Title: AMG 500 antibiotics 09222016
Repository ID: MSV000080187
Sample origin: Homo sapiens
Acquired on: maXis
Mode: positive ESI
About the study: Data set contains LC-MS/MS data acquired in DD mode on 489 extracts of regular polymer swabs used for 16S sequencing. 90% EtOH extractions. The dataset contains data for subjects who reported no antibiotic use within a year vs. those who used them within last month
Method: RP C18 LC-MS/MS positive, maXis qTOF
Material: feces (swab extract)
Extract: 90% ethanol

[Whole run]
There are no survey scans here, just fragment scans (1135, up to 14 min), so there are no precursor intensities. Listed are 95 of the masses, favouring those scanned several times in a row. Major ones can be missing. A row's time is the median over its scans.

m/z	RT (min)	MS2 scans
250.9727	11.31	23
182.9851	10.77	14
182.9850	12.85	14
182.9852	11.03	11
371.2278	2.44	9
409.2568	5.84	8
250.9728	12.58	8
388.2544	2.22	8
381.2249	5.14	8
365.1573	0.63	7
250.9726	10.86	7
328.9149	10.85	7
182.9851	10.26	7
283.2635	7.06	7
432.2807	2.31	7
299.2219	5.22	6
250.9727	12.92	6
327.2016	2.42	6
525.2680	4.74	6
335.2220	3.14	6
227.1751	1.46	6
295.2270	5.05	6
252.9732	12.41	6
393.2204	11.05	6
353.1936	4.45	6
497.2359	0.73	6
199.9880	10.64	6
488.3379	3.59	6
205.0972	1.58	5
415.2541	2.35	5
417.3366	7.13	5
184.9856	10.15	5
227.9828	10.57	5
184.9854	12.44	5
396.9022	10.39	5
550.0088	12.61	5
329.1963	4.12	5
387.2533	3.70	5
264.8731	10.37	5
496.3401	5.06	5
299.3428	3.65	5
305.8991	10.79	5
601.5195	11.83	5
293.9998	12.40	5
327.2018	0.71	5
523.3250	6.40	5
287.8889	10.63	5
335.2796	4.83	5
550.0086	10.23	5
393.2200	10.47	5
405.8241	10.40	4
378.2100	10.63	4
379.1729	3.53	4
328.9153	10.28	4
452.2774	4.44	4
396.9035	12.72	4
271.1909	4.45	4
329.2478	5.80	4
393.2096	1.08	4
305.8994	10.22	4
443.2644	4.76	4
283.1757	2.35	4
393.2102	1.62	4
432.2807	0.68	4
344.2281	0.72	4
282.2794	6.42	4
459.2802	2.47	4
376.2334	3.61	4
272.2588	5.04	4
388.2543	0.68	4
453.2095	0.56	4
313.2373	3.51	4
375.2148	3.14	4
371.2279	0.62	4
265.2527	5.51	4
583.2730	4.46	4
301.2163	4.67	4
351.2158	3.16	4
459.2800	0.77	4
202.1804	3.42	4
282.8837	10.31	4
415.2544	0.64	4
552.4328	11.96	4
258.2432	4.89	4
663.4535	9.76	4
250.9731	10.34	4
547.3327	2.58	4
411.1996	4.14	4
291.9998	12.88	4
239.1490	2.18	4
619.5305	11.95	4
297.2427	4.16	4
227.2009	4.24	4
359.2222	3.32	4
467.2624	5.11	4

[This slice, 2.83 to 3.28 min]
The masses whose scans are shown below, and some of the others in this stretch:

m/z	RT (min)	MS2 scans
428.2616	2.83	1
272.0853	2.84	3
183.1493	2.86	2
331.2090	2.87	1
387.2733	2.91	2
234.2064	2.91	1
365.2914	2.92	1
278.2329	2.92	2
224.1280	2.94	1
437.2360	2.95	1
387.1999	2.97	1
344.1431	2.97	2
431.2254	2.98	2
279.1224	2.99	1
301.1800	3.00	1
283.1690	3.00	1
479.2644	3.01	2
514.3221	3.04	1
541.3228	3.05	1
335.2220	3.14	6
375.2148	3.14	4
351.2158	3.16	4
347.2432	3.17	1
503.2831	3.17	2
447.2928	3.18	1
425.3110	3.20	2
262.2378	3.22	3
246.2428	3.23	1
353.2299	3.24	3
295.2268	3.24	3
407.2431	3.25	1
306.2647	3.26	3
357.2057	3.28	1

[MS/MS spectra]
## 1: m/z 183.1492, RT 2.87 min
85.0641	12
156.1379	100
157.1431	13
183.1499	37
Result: Ion C10H19N2O+, likely [M+H]+ of C10H18N2O; structure open.
Peak formulas, by exact mass: 183.1499 precursor; 156.1379 C9H18NO+; 85.0641 C5H9O+

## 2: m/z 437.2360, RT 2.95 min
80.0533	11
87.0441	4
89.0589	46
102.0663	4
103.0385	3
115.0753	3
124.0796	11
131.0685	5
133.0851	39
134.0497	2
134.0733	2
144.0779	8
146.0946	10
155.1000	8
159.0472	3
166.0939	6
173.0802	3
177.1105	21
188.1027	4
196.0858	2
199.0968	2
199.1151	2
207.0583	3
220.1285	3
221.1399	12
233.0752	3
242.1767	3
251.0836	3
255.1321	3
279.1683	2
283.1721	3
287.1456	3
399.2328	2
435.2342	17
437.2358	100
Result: Tentatively Nonaethylene glycol, OCCOCCOCCOCCOCCOCCOCCOCCOCCO (C18H38O10, [M+Na]+).

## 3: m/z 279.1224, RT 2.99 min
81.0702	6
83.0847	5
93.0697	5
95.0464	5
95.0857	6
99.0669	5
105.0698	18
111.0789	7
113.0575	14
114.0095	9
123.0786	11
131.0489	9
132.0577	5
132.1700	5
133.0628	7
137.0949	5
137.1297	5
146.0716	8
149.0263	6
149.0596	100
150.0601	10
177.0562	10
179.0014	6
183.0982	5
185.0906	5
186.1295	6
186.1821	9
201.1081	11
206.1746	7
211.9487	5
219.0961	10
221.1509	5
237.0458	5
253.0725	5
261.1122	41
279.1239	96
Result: Mass differences fit H2O to 261.1122. Formula candidates: C15H19O5+, score 0.95. Top candidate: [M+H]+ of C15H18O5. If C15H19O5+: fragments: 261.1122 C15H17O4+, 149.0596 C9H9O2+, 137.0949 C9H13O+, 131.0489 C9H7O+, 105.0698 C8H9+, 95.0857 C7H11+, 93.0697 C7H9+, 83.0847 C6H11+, 81.0702 C6H9+. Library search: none.

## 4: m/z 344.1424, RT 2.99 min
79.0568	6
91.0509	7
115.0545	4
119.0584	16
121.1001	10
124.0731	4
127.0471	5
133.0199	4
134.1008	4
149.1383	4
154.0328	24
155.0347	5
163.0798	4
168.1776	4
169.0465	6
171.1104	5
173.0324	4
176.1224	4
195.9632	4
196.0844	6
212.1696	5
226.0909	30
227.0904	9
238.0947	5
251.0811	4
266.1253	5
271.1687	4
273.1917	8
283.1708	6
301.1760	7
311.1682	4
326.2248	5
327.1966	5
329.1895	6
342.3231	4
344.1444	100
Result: No formula scored well. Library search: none.

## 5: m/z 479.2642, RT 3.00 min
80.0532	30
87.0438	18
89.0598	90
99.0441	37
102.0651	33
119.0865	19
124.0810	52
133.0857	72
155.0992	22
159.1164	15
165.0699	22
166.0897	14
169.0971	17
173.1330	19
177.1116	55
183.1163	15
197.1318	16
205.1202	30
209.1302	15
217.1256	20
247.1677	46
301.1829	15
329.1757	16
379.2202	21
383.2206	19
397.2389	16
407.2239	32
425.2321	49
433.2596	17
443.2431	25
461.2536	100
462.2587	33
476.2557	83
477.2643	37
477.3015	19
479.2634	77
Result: Best ion formula, uncertain: C26H39O8+.

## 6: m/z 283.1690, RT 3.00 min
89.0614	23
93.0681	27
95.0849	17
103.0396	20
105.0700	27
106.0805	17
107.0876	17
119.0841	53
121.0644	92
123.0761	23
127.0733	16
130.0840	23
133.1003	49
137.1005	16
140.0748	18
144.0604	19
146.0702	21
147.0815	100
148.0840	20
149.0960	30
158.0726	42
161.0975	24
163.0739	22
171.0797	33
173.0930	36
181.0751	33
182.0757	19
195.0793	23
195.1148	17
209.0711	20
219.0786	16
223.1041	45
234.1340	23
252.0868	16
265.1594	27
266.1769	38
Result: By mass alone: 149.0960 C10H13O+, 133.1003 C10H13+, 121.0644 C8H9O+, 105.0700 C8H9+, 95.0849 C7H11+. No formula scored well. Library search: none.

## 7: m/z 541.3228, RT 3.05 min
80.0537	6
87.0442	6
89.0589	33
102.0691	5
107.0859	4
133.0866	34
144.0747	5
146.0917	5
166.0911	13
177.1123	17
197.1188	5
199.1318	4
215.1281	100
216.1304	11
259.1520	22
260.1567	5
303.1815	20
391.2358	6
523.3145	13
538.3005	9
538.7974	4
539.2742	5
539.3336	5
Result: Ion C25H49O12+, likely [M+H]+ of C25H48O12; structure open. A better scan would help confirm this.
Peak formulas, by exact mass: 215.1281 C11H19O4+; 199.1318 C11H19O3+; 177.1123 C8H17O4+; 107.0859 C8H11+; 89.0589 C4H9O2+; 87.0442 C4H7O2+
Ranked candidates for C25H48O12 [M+H]+: O=C(O)CCCCCCCC(=O)OCCOCCOCCOCCOCCOCCOCCOCCO (in silico) (0.14); other (0.86)

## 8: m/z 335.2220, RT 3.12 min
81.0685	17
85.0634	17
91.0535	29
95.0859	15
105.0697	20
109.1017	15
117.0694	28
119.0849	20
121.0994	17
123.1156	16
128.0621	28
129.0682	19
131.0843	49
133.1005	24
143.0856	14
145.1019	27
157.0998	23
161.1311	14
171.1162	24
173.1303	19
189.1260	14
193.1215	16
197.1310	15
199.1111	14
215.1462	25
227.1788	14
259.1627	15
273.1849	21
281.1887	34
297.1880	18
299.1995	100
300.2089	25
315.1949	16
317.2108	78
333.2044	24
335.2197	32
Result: The ion is C20H31O4+.
Peak formulas, by exact mass: 335.2197 precursor; 317.2108 C20H29O3+; 299.1995 C20H27O2+; 281.1887 C20H25O+; 273.1849 C18H25O2+; 227.1788 C17H23+; 193.1215 C12H17O2+; 189.1260 C13H17O+; 171.1162 C13H15+; 161.1311 C12H17+; 157.0998 C12H13+; 143.0856 C11H11+; 133.1005 C10H13+; 131.0843 C10H11+; 128.0621 C10H8+•; 123.1156 C9H15+; 119.0849 C9H11+; 117.0694 C9H9+; 109.1017 C8H13+; 105.0697 C8H9+; 95.0859 C7H11+; 91.0535 C7H7+
Ranked candidates for C20H32O5 [M+H-H2O]+: PGF3alpha (LMFA03010138), CCC=CCC(O)C=CC1C(O)CC(O)C1CC=CCCCC(=O)O (0.08); CCC(O)C=CC1C(O)CC(=O)C1CC=CCCCCCCC(=O)O (0.04); other (0.88)

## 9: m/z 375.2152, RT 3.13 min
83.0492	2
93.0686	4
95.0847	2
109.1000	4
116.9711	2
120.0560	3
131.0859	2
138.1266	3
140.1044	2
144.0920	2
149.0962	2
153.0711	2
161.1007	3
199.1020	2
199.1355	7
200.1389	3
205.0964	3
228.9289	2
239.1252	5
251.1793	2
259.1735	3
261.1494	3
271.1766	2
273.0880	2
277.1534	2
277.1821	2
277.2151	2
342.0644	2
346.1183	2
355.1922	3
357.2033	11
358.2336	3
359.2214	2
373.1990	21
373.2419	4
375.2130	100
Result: Best ion formula, uncertain: C20H32NaO5+. A better scan would help confirm this.

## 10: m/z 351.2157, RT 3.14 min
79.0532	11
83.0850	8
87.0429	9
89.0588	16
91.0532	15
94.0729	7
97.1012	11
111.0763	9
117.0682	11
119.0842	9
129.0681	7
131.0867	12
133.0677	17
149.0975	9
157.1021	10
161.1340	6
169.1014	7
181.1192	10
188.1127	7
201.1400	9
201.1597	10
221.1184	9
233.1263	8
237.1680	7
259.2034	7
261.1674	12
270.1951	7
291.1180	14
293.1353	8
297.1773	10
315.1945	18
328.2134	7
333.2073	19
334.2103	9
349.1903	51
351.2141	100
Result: Best ion formula, uncertain: C20H31O5+. A better scan would help confirm this.

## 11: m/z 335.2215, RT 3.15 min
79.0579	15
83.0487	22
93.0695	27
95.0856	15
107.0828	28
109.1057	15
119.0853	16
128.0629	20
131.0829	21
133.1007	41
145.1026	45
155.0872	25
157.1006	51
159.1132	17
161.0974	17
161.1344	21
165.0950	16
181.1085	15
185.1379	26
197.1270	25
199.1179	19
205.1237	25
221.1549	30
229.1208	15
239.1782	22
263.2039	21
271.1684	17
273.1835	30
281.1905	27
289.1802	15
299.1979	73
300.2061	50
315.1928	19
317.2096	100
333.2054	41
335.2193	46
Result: The ion is C20H31O4+.

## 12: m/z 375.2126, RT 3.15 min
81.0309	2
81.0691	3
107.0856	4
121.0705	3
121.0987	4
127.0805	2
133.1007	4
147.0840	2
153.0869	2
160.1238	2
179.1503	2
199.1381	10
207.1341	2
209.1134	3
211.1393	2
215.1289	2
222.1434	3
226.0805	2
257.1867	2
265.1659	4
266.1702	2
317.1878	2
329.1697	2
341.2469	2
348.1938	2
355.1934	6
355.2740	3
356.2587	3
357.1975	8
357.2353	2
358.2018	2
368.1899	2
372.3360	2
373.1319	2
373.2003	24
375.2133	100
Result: By mass alone: 133.1007 C10H13+, 107.0856 C8H11+, 81.0691 C6H9+. No formula scored well. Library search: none.

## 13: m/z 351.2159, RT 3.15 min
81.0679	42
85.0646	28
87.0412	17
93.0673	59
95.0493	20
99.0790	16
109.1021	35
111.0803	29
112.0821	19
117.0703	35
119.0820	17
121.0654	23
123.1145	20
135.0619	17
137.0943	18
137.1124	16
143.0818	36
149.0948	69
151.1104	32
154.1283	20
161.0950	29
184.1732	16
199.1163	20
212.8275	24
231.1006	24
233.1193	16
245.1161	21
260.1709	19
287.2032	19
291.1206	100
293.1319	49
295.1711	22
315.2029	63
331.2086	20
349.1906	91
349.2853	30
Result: Mass differences fit HF to 331.2086. By mass alone: 111.0803 C7H11O+, 95.0493 C6H7O+, 85.0646 C5H9O+. No formula scored well. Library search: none.

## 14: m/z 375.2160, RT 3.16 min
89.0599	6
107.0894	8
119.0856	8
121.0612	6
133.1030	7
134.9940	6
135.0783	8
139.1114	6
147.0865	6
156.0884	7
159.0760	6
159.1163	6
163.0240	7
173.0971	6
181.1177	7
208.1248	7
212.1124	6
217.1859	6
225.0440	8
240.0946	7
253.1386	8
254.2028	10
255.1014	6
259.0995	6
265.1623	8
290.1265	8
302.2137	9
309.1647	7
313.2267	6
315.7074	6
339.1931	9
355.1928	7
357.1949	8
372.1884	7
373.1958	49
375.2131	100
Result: Mass differences fit 2 H2O to 339.1931. By mass alone: 159.1163 C12H15+, 159.0760 C6H11N2O3+, 139.1114 C9H15O+, 119.0856 C9H11+, 89.0599 C4H9O2+. No formula scored well. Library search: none.

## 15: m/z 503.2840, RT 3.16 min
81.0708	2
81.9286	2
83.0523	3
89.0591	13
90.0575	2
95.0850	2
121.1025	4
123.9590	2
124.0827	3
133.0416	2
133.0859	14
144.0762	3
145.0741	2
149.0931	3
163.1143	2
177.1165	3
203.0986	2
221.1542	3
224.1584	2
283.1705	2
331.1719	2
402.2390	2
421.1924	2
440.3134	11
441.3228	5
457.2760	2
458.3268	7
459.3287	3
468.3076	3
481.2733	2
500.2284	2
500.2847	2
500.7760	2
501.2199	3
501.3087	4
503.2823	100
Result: Mass differences fit CH2O2 to 457.2760. By mass alone: 144.0762 C5H10N3O2+, 133.0859 C6H13O3+, 95.0850 C7H11+, 89.0591 C4H9O2+. No formula scored well. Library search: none.

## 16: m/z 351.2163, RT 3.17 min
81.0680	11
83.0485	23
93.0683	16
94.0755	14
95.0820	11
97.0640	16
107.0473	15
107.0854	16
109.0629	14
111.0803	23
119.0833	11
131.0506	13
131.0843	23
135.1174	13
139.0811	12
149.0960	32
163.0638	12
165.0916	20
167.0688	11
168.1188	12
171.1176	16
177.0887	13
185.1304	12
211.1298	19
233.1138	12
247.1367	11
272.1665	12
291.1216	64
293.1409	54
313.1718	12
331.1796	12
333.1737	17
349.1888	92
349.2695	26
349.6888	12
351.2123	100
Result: By mass alone: 149.0960 C10H13O+, 111.0803 C7H11O+, 107.0854 C8H11+, 83.0485 C5H7O+. No formula scored well. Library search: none.

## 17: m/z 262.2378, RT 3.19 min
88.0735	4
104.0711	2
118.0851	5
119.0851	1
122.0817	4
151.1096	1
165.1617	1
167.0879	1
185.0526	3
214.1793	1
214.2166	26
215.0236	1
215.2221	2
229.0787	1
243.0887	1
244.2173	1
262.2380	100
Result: Best ion formula, uncertain: C14H32NO3+. A better scan would help confirm this.
Peak formulas, by exact mass: 262.2380 precursor; 214.2166 C13H28NO+; 214.1793 C12H24NO2+; 122.0817 C4H12NO3+; 119.0851 C9H11+; 118.0851 C5H12NO2+; 104.0711 C4H10NO2+

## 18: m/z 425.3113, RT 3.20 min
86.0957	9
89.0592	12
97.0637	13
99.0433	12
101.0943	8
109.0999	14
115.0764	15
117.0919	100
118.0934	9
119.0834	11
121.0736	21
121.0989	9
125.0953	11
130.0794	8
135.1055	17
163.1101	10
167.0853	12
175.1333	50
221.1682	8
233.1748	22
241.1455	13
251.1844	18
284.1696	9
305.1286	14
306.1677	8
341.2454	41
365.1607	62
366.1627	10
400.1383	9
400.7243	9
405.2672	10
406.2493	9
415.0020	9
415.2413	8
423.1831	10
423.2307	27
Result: Best ion formula, uncertain: C21H45O8+.

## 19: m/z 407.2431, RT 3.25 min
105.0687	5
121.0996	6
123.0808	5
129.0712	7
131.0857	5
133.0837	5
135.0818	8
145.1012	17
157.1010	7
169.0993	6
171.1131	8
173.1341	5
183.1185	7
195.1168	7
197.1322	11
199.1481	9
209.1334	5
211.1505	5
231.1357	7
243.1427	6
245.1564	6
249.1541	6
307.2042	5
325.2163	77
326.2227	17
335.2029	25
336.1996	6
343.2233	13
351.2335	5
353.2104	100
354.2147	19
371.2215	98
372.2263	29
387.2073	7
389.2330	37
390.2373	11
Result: Ion C23H35O6+, likely [M+H]+ of C23H34O6; structure open. Likely class: Steroids and steroid derivatives.
Peak formulas, by exact mass: 371.2215 C23H31O4+; 353.2104 C23H29O3+; 326.2227 C22H30O2+•; 325.2163 C22H29O2+; 307.2042 C22H27O+; 199.1481 C15H19+; 197.1322 C15H17+; 195.1168 C15H15+; 157.1010 C12H13+; 145.1012 C11H13+; 131.0857 C10H11+; 123.0808 C8H11O+; 105.0687 C8H9+
Ranked candidates for C23H34O6 [M+H]+: 12beta-hydroxycoroglaucigenin, CC12C(O)CC3C(CCC4CC(O)CCC43CO)C1(O)CCC2C1=CC(=O)OC1 (0.14); CC12CCC3C(CCC4(O)CC(O)CCC34C=O)C1(O)CCC2C1COC(=O)C1 (0.05); other (0.81)

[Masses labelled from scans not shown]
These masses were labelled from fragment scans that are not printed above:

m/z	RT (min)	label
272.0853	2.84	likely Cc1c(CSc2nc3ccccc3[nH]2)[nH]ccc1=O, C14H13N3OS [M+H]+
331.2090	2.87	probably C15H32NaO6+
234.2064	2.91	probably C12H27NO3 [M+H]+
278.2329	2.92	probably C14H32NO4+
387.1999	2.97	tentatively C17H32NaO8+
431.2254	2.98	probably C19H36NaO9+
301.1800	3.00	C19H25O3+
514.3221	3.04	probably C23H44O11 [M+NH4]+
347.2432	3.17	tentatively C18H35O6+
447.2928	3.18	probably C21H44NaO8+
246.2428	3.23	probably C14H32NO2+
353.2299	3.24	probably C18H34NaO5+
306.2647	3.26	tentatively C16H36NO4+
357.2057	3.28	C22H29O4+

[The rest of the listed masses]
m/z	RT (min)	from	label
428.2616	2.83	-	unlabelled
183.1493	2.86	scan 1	probably C10H18N2O [M+H]+
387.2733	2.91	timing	probably [2M+Na]+ of the molecule that gives 183.1493 (C10H18N2O)
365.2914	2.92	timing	probably [2M+H]+ of the molecule that gives 183.1493 (C10H18N2O)
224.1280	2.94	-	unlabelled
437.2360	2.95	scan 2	tentatively Nonaethylene glycol, C18H38O10 [M+Na]+, usually a lab contaminant
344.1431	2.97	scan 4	unlabelled
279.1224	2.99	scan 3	unlabelled
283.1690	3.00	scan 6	unlabelled
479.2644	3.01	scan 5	tentatively C26H39O8+
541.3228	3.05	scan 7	probably C25H48O12 [M+H]+
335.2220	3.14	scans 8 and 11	C20H31O4+
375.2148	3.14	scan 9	tentatively C20H32NaO5+
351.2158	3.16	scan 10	tentatively C20H31O5+
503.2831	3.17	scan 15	unlabelled
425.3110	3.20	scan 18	tentatively C21H45O8+
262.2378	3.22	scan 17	tentatively C14H32NO3+
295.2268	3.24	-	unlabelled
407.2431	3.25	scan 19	probably C23H34O6 [M+H]+

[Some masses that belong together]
- At 2.86 min, 3 masses probably come from one molecule, C10H18N2O: 183.1493 [M+H]+, 365.2914 [2M+H]+ and 387.2733 [2M+Na]+.